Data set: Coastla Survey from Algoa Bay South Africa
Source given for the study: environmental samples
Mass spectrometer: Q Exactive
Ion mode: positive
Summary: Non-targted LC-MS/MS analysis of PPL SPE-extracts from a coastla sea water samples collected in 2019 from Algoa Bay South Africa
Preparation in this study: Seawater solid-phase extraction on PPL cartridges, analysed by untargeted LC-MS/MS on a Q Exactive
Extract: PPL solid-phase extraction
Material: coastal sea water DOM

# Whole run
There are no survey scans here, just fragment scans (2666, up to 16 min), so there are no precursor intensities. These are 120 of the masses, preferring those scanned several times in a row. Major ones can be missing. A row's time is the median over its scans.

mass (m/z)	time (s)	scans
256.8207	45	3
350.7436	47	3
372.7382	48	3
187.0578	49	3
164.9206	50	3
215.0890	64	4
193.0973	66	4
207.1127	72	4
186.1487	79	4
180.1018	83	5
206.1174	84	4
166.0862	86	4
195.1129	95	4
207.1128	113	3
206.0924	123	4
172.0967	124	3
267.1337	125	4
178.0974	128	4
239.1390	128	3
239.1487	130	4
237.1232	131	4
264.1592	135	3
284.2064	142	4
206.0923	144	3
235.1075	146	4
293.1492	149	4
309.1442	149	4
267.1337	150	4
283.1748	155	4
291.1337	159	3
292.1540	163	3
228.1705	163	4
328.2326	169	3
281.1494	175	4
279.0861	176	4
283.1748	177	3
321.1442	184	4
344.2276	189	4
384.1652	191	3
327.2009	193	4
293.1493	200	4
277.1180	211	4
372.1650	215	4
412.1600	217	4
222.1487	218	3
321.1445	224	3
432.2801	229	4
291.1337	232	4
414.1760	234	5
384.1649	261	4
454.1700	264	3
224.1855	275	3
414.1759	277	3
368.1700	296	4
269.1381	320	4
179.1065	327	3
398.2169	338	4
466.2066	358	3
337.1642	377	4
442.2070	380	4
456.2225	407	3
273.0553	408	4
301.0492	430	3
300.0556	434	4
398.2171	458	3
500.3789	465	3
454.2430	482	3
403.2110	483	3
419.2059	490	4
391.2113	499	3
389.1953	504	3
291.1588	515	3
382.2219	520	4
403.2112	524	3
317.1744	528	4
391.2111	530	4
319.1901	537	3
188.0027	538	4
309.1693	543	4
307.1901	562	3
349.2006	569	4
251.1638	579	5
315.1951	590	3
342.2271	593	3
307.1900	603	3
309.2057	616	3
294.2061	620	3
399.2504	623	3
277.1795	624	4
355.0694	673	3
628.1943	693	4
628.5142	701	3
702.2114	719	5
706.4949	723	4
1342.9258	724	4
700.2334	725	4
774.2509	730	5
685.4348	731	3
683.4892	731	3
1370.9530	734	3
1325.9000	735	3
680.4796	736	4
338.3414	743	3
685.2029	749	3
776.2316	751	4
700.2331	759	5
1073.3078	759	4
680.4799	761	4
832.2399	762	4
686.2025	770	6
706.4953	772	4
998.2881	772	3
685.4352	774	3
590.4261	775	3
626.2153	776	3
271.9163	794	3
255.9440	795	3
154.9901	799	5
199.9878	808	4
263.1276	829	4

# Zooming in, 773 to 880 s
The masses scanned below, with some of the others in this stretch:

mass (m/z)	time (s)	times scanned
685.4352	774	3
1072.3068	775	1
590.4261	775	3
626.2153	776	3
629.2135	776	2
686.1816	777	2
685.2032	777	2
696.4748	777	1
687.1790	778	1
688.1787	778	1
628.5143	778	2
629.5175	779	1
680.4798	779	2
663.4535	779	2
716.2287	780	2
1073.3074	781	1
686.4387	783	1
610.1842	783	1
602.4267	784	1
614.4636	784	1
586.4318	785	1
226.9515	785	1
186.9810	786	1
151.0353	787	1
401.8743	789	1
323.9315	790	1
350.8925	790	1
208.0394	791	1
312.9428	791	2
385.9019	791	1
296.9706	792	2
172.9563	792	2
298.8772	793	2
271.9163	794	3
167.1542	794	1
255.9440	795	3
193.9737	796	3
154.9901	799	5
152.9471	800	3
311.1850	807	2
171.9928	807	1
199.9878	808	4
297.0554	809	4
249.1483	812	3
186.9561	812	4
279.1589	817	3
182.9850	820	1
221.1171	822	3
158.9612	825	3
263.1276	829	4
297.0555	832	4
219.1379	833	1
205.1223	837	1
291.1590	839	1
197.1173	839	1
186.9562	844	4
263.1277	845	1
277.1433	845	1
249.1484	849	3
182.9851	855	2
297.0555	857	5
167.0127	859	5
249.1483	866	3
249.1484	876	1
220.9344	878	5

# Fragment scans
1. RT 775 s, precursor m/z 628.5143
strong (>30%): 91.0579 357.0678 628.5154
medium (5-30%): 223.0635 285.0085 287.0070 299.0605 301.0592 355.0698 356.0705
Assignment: DGTS or DGTA betaine lipid; DGTS 26:0; C36H69NO7; [M+H]+.

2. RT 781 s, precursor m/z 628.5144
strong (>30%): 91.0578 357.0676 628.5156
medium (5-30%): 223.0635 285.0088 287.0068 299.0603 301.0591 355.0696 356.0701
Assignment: Lipid: DGTS 26:0 (C36H69NO7, [M+H]+).

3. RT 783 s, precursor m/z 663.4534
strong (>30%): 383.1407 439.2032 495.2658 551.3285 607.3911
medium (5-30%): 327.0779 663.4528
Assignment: [M+H]+ of Tris(2,4-di-tert-butylphenyl)phosphate (C42H63O4P); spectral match. CC(C)(C)c1ccc(OP(=O)(Oc2ccc(C(C)(C)C)cc2C(C)(C)C)Oc2ccc(C(C)(C)C)cc2C(C)(C)C)c(C(C)(C)C)c1.
Assigned peaks:
- m/z 383.1407 C22H24O4P+
- m/z 439.2032 C26H32O4P+
- m/z 495.2658 C30H40O4P+
- m/z 551.3285 C34H48O4P+
- m/z 607.3911 C38H56O4P+ (loss of C4H8)
- m/z 663.4528 C42H64O4P+ (precursor)

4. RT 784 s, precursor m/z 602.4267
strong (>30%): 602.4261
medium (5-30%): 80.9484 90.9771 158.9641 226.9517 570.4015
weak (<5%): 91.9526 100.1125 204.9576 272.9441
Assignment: Losses from the precursor: CH4O to 570.4015. Low-mass fragments fit 100.1125 C6H14N+.

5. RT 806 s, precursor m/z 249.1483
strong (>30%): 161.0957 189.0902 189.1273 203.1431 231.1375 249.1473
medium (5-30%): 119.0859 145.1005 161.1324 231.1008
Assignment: Likely formula C15H20O3 ([M+H]+, ion C15H21O3+).
Assigned peaks:
- m/z 119.0859 C9H11+
- m/z 161.1324 C12H17+ (loss of C3H4O3)
- m/z 189.0902 C12H13O2+ (loss of C3H8O)
- m/z 189.1273 C13H17O+ (loss of C2H4O2)
- m/z 203.1431 C14H19O+ (loss of CH2O2)
- m/z 231.1375 C15H19O2+ (loss of H2O)
- m/z 249.1473 C15H21O3+ (precursor)

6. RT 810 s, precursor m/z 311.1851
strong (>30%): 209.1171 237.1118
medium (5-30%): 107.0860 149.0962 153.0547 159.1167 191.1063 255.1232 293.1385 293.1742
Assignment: Best ion formula, uncertain: C17H27O5+.
Assigned peaks:
- m/z 107.0860 C8H11+
- m/z 149.0962 C10H13O+
- m/z 153.0547 C8H9O3+
- m/z 159.1167 C12H15+
- m/z 191.1063 C12H15O2+
- m/z 209.1171 C12H17O3+
- m/z 237.1118 C13H17O4+ (loss of C4H10O)
- m/z 255.1232 C13H19O5+ (loss of C4H8)
- m/z 293.1742 C17H25O4+ (loss of H2O)

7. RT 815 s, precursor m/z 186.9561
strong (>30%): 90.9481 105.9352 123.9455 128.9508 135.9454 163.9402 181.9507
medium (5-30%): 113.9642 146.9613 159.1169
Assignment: Likely inorganic or metal-containing ion.

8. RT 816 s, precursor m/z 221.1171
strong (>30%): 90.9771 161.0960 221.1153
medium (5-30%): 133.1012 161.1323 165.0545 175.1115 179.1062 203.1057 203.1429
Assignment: The ion is C13H17O3+.
Assigned peaks:
- m/z 165.0545 C9H9O3+ (loss of C4H8)
- m/z 175.1115 C12H15O+ (loss of CH2O2)
- m/z 179.1062 C11H15O2+ (loss of C2H2O)
- m/z 221.1153 C13H17O3+ (precursor)

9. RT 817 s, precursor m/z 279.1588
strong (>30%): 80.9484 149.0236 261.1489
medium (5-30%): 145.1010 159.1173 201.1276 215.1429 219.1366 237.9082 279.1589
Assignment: Likely formula C16H22O4 ([M+H]+, ion C16H23O4+).
Assigned peaks:
- m/z 149.0236 C8H5O3+
- m/z 159.1173 C12H15+
- m/z 201.1276 C14H17O+ (loss of C2H6O3)
- m/z 215.1429 C15H19O+ (loss of CH2O2 + H2O)
- m/z 261.1489 C16H21O3+ (loss of H2O)
- m/z 279.1589 C16H23O4+ (precursor)

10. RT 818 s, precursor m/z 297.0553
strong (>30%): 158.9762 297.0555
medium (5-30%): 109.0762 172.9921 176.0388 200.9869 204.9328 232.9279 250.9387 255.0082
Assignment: Tentatively imazalil, C=CCOC(Cn1ccnc1)c1ccc(Cl)cc1Cl (C14H14Cl2N2O, [M+H]+).
Assigned peaks:
- m/z 109.0762 C6H9N2+
- m/z 158.9762 C7H5Cl2+
- m/z 172.9921 C8H7Cl2+
- m/z 176.0388 C11H9Cl+•
- m/z 200.9869 C9H7Cl2O+ (loss of C5H8N2)
- m/z 255.0082 C11H9Cl2N2O+ (loss of C3H6)
- m/z 297.0555 C14H15Cl2N2O+ (precursor)
Possible structures for C14H14Cl2N2O [M+H]+ (probability):
- imazalil, C=CCOC(Cn1ccnc1)c1ccc(Cl)cc1Cl, p=64%
- none of these, p=36%

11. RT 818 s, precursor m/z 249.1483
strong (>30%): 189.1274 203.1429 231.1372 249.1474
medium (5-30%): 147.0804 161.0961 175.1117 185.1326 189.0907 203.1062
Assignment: Likely formula C15H20O3 ([M+H]+, ion C15H21O3+).
Assigned peaks:
- m/z 147.0804 C10H11O+
- m/z 175.1117 C12H15O+ (loss of C3H6O2)
- m/z 185.1326 C14H17+ (loss of CH2O2 + H2O)
- m/z 189.0907 C12H13O2+ (loss of C3H8O)
- m/z 189.1274 C13H17O+ (loss of C2H4O2)
- m/z 203.1062 C13H15O2+ (loss of C2H6O)
- m/z 203.1429 C14H19O+ (loss of CH2O2)
- m/z 231.1372 C15H19O2+ (loss of H2O)
- m/z 249.1474 C15H21O3+ (precursor)

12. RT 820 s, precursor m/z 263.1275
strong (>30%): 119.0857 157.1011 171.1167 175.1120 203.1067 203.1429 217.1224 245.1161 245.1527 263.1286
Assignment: The ion is C15H19O4+.
Assigned peaks:
- m/z 119.0857 C9H11+
- m/z 157.1011 C12H13+
- m/z 171.1167 C13H15+ (loss of C2H4O4)
- m/z 175.1120 C12H15O+ (loss of C3H4O3)
- m/z 203.1067 C13H15O2+ (loss of C2H4O2)
- m/z 217.1224 C14H17O2+ (loss of CH2O2)
- m/z 263.1286 C15H19O4+ (precursor)

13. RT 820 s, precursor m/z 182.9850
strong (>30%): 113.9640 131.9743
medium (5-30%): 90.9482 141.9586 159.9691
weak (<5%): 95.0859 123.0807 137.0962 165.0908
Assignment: Likely inorganic or metal-containing ion. This scan alone may not settle the call.

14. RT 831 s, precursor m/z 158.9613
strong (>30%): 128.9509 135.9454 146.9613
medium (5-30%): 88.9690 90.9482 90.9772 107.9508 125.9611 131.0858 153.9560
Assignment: Likely salt cluster ion.

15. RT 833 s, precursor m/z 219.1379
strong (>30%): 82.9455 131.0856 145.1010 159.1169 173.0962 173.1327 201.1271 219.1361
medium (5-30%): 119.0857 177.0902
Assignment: Losses from the precursor: H2O to 201.1271, C3H6 to 177.0902, CH2O2 to 173.1327, C2H4O2 to 159.1169. Low-mass fragments fit 173.1327 C13H17+, 159.1169 C12H15+, 131.0856 C10H11+, 119.0857 C9H11+.

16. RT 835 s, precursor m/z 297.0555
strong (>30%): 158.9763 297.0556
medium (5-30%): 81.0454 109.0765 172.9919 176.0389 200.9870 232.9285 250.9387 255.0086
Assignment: imazalil, C=CCOC(Cn1ccnc1)c1ccc(Cl)cc1Cl or a close isomer (C14H14Cl2N2O, [M+H]+).
Assigned peaks:
- m/z 81.0454 C4H5N2+
- m/z 109.0765 C6H9N2+
- m/z 158.9763 C7H5Cl2+
- m/z 172.9919 C8H7Cl2+
- m/z 176.0389 C11H9Cl+•
- m/z 200.9870 C9H7Cl2O+ (loss of C5H8N2)
- m/z 255.0086 C11H9Cl2N2O+ (loss of C3H6)
- m/z 297.0556 C14H15Cl2N2O+ (precursor)
Possible structures for C14H14Cl2N2O [M+H]+ (probability):
- imazalil, C=CCOC(Cn1ccnc1)c1ccc(Cl)cc1Cl, p=23%
- none of these, p=77%

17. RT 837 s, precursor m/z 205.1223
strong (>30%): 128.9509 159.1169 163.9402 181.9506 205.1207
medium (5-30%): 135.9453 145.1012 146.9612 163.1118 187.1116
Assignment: Losses from the precursor: H2O to 187.1116, C2H2O to 163.1118, CH2O2 to 159.1169. Low-mass fragments fit 163.1118 C11H15O+, 159.1169 C12H15+.

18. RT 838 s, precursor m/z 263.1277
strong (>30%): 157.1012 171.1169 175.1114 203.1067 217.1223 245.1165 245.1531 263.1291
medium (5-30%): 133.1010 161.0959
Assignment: The ion is C15H19O4+.
Assigned peaks:
- m/z 157.1012 C12H13+
- m/z 171.1169 C13H15+ (loss of C2H4O4)
- m/z 175.1114 C12H15O+ (loss of C3H4O3)
- m/z 203.1067 C13H15O2+ (loss of C2H4O2)
- m/z 217.1223 C14H17O2+ (loss of CH2O2)
- m/z 245.1165 C15H17O3+ (loss of H2O)
- m/z 263.1291 C15H19O4+ (precursor)

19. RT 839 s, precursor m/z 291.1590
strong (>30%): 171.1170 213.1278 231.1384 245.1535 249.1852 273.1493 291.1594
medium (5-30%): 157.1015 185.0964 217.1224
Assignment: The ion is C17H23O4+.
Assigned peaks:
- m/z 157.1015 C12H13+
- m/z 171.1170 C13H15+
- m/z 185.0964 C13H13O+
- m/z 213.1278 C15H17O+ (loss of C2H6O3)
- m/z 217.1224 C14H17O2+ (loss of C3H6O2)
- m/z 231.1384 C15H19O2+ (loss of C2H4O2)
- m/z 245.1535 C16H21O2+ (loss of CH2O2)
- m/z 273.1493 C17H21O3+ (loss of H2O)
- m/z 291.1594 C17H23O4+ (precursor)

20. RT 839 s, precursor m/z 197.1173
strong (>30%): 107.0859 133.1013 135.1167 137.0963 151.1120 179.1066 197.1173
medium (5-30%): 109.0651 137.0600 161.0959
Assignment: Tentative: Loliolide (C11H16O3, [M+H]+), CC1(C)CC(O)CC2(C)OC(=O)C=C12, or a close isomer.
Assigned peaks:
- m/z 107.0859 C8H11+ (loss of C3H6O3)
- m/z 109.0651 C7H9O+ (loss of C4H8O2)
- m/z 135.1167 C10H15+ (loss of CH2O3)
- m/z 137.0600 C8H9O2+ (loss of C3H8O)
- m/z 137.0963 C9H13O+ (loss of C2H4O2)
- m/z 151.1120 C10H15O+ (loss of CH2O2)
- m/z 179.1066 C11H15O2+ (loss of H2O)
- m/z 197.1173 C11H17O3+ (precursor)

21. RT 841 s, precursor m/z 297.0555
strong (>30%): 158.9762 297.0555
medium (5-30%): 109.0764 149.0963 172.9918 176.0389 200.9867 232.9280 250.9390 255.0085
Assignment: imazalil, C=CCOC(Cn1ccnc1)c1ccc(Cl)cc1Cl or a close isomer (C14H14Cl2N2O, [M+H]+).
Assigned peaks:
- m/z 109.0764 C6H9N2+
- m/z 149.0963 C10H13O+
- m/z 158.9762 C7H5Cl2+
- m/z 172.9918 C8H7Cl2+
- m/z 176.0389 C11H9Cl+•
- m/z 200.9867 C9H7Cl2O+ (loss of C5H8N2)
- m/z 255.0085 C11H9Cl2N2O+ (loss of C3H6)
- m/z 297.0555 C14H15Cl2N2O+ (precursor)
Possible structures for C14H14Cl2N2O [M+H]+ (probability):
- imazalil, C=CCOC(Cn1ccnc1)c1ccc(Cl)cc1Cl, p=23%
- none of these, p=77%

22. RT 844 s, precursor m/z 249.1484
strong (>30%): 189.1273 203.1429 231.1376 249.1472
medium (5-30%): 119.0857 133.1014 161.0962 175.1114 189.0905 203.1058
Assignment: Likely formula C15H20O3 ([M+H]+, ion C15H21O3+). Likely class: Prenol lipids.
Assigned peaks:
- m/z 119.0857 C9H11+
- m/z 175.1114 C12H15O+ (loss of C3H6O2)
- m/z 189.0905 C12H13O2+ (loss of C3H8O)
- m/z 189.1273 C13H17O+ (loss of C2H4O2)
- m/z 203.1058 C13H15O2+ (loss of C2H6O)
- m/z 203.1429 C14H19O+ (loss of CH2O2)
- m/z 231.1376 C15H19O2+ (loss of H2O)
- m/z 249.1472 C15H21O3+ (precursor)

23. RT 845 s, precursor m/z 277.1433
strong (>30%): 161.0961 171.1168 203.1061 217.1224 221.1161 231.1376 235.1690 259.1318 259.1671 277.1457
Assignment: Losses from the precursor: CH2O2 to 231.1376, C2H4O2 to 217.1224. Low-mass fragments fit 171.1168 C13H15+.

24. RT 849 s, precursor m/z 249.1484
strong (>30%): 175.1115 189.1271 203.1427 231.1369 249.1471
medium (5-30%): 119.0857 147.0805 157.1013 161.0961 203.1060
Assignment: C15H20O3, seen as [M+H]+. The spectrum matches parthenolide, C=C1C(=O)OC2C1CCC(C)=CCCC1(C)OC21 (MSI level 2). Ambiguous: Damsin (C=C1C(=O)OC2C1CCC(C)C1CCC(=O)C12C) fits too.
Assigned peaks:
- m/z 119.0857 C9H11+
- m/z 147.0805 C10H11O+
- m/z 157.1013 C12H13+ (loss of C3H8O3)
- m/z 175.1115 C12H15O+ (loss of C3H6O2)
- m/z 189.1271 C13H17O+ (loss of C2H4O2)
- m/z 203.1060 C13H15O2+ (loss of C2H6O)
- m/z 203.1427 C14H19O+ (loss of CH2O2)
- m/z 249.1471 C15H21O3+ (precursor)

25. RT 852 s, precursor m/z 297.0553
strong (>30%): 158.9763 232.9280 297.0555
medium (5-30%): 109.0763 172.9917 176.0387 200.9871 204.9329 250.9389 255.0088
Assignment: Tentatively imazalil, C=CCOC(Cn1ccnc1)c1ccc(Cl)cc1Cl (C14H14Cl2N2O, [M+H]+).
Assigned peaks:
- m/z 109.0763 C6H9N2+
- m/z 158.9763 C7H5Cl2+
- m/z 172.9917 C8H7Cl2+
- m/z 176.0387 C11H9Cl+•
- m/z 200.9871 C9H7Cl2O+ (loss of C5H8N2)
- m/z 255.0088 C11H9Cl2N2O+ (loss of C3H6)
- m/z 297.0555 C14H15Cl2N2O+ (precursor)
Possible structures for C14H14Cl2N2O [M+H]+ (probability):
- imazalil, C=CCOC(Cn1ccnc1)c1ccc(Cl)cc1Cl, p=63%
- none of these, p=37%

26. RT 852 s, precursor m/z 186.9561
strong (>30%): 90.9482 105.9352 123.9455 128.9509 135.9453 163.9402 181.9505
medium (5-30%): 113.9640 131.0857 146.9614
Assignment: Likely inorganic or metal-containing ion.

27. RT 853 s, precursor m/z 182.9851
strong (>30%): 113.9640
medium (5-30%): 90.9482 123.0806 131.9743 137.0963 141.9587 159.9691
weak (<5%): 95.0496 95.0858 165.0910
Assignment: Likely inorganic or metal-containing ion. This scan alone may not settle the call.

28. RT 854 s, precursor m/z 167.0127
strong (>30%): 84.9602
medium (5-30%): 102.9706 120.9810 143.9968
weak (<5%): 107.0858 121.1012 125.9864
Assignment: Likely inorganic or metal-containing ion.

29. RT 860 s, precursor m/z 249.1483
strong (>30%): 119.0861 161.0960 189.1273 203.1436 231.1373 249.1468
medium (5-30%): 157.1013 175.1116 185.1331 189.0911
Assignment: Level 3: C15H20O3 | [M+H]+ | parthenolide or isomer | C=C1C(=O)OC2C1CCC(C)=CCCC1(C)OC21 Could also be Damsin (C=C1C(=O)OC2C1CCC(C)C1CCC(=O)C12C).
Assigned peaks:
- m/z 119.0861 C9H11+
- m/z 157.1013 C12H13+ (loss of C3H8O3)
- m/z 175.1116 C12H15O+ (loss of C3H6O2)
- m/z 185.1331 C14H17+ (loss of CH2O2 + H2O)
- m/z 189.0911 C12H13O2+ (loss of C3H8O)
- m/z 189.1273 C13H17O+ (loss of C2H4O2)
- m/z 203.1436 C14H19O+ (loss of CH2O2)
- m/z 231.1373 C15H19O2+ (loss of H2O)
- m/z 249.1468 C15H21O3+ (precursor)

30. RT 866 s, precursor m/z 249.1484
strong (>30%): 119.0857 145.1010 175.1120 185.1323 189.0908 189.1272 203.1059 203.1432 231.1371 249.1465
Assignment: Formula C15H20O3, ion [M+H]+. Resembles parthenolide (C=C1C(=O)OC2C1CCC(C)=CCCC1(C)OC21) but not peak for peak; possibly an isomer. Alternative with the same formula: Terrecyclic Acid (C=C1C(=O)CC2C3CCC(C(=O)O)C12CC3(C)C).
Assigned peaks:
- m/z 119.0857 C9H11+
- m/z 175.1120 C12H15O+ (loss of C3H6O2)
- m/z 185.1323 C14H17+ (loss of CH2O2 + H2O)
- m/z 189.0908 C12H13O2+ (loss of C3H8O)
- m/z 189.1272 C13H17O+ (loss of C2H4O2)
- m/z 203.1059 C13H15O2+ (loss of C2H6O)
- m/z 203.1432 C14H19O+ (loss of CH2O2)
- m/z 231.1371 C15H19O2+ (loss of H2O)
- m/z 249.1465 C15H21O3+ (precursor)

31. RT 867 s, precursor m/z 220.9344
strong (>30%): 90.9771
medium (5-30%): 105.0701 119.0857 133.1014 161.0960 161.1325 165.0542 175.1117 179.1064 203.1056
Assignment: Unassigned.

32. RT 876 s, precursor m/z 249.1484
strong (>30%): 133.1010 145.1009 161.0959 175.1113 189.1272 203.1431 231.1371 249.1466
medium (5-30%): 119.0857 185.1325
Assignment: Level 3: C15H20O3 | [M+H]+ | parthenolide or isomer | C=C1C(=O)OC2C1CCC(C)=CCCC1(C)OC21 The isomer Damsin (C=C1C(=O)OC2C1CCC(C)C1CCC(=O)C12C) fits about as well.
Assigned peaks:
- m/z 119.0857 C9H11+
- m/z 175.1113 C12H15O+ (loss of C3H6O2)
- m/z 185.1325 C14H17+ (loss of CH2O2 + H2O)
- m/z 189.1272 C13H17O+ (loss of C2H4O2)
- m/z 203.1431 C14H19O+ (loss of CH2O2)
- m/z 231.1371 C15H19O2+ (loss of H2O)
- m/z 249.1466 C15H21O3+ (precursor)

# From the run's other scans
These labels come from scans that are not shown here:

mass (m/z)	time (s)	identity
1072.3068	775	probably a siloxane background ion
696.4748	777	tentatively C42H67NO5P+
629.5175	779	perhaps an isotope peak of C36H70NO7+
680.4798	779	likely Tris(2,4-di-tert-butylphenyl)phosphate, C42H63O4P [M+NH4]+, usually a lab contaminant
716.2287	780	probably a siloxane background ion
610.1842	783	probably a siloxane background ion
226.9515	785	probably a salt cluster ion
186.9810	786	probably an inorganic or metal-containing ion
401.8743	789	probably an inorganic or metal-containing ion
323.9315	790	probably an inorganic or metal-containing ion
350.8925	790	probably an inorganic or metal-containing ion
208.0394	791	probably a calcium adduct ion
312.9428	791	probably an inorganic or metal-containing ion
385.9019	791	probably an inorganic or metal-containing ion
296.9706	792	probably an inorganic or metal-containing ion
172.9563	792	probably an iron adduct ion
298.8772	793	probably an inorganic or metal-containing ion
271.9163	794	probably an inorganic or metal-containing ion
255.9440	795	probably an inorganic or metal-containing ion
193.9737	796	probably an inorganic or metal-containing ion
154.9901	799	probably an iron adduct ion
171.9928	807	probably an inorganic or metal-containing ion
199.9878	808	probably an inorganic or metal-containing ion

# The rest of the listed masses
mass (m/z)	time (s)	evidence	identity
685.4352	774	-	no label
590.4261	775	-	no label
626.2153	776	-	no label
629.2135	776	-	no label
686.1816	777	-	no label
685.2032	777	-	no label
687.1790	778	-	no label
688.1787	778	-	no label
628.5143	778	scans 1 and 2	DGTS 26:0, C36H69NO7 [M+H]+
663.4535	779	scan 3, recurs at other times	putatively Tris(2,4-di-tert-butylphenyl)phosphate, C42H63O4P [M+H]+, usually a lab contaminant (perhaps background, or a peak's tail)
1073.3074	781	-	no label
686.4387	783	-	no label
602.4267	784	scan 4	no label
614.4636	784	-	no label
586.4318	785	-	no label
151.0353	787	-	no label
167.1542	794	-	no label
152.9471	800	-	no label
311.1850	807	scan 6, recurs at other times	tentatively C17H27O5+ (perhaps background, or a peak's tail)
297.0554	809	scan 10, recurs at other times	tentatively imazalil, C14H14Cl2N2O [M+H]+ (perhaps background, or a peak's tail)
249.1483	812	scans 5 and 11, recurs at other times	probably C15H20O3 [M+H]+ (perhaps background, or a peak's tail)
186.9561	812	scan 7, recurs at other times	probably an inorganic or metal-containing ion (perhaps background, or a peak's tail)
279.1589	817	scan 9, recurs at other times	probably C16H22O4 [M+H]+ (perhaps background, or a peak's tail)
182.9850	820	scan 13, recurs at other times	probably an inorganic or metal-containing ion (perhaps background, or a peak's tail)
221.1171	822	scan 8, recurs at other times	C13H17O3+ (perhaps background, or a peak's tail)
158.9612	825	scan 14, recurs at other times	probably a salt cluster ion (perhaps background, or a peak's tail)
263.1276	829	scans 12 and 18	C15H19O4+
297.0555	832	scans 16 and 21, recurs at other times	imazalil or an isomer, C14H14Cl2N2O [M+H]+ (perhaps background, or a peak's tail)
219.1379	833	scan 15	no label
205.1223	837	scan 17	no label
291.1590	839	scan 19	C17H23O4+
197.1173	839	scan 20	tentatively Loliolide or an isomer, C11H16O3 [M+H]+
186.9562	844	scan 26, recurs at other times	probably an inorganic or metal-containing ion (perhaps background, or a peak's tail)
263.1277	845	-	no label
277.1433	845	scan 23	no label
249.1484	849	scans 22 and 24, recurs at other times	putatively parthenolide or an isomer, C15H20O3 [M+H]+ (perhaps background, or a peak's tail)
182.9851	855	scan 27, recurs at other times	probably an inorganic or metal-containing ion (perhaps background, or a peak's tail)
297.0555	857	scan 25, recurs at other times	tentatively imazalil, C14H14Cl2N2O [M+H]+ (perhaps background, or a peak's tail)
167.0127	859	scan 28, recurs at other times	probably an inorganic or metal-containing ion (perhaps background, or a peak's tail)
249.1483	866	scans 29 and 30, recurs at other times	tentatively parthenolide or an isomer, C15H20O3 [M+H]+ (perhaps background, or a peak's tail)
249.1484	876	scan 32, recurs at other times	tentatively parthenolide or an isomer, C15H20O3 [M+H]+ (perhaps background, or a peak's tail)
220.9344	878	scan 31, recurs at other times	no label (perhaps background, or a peak's tail)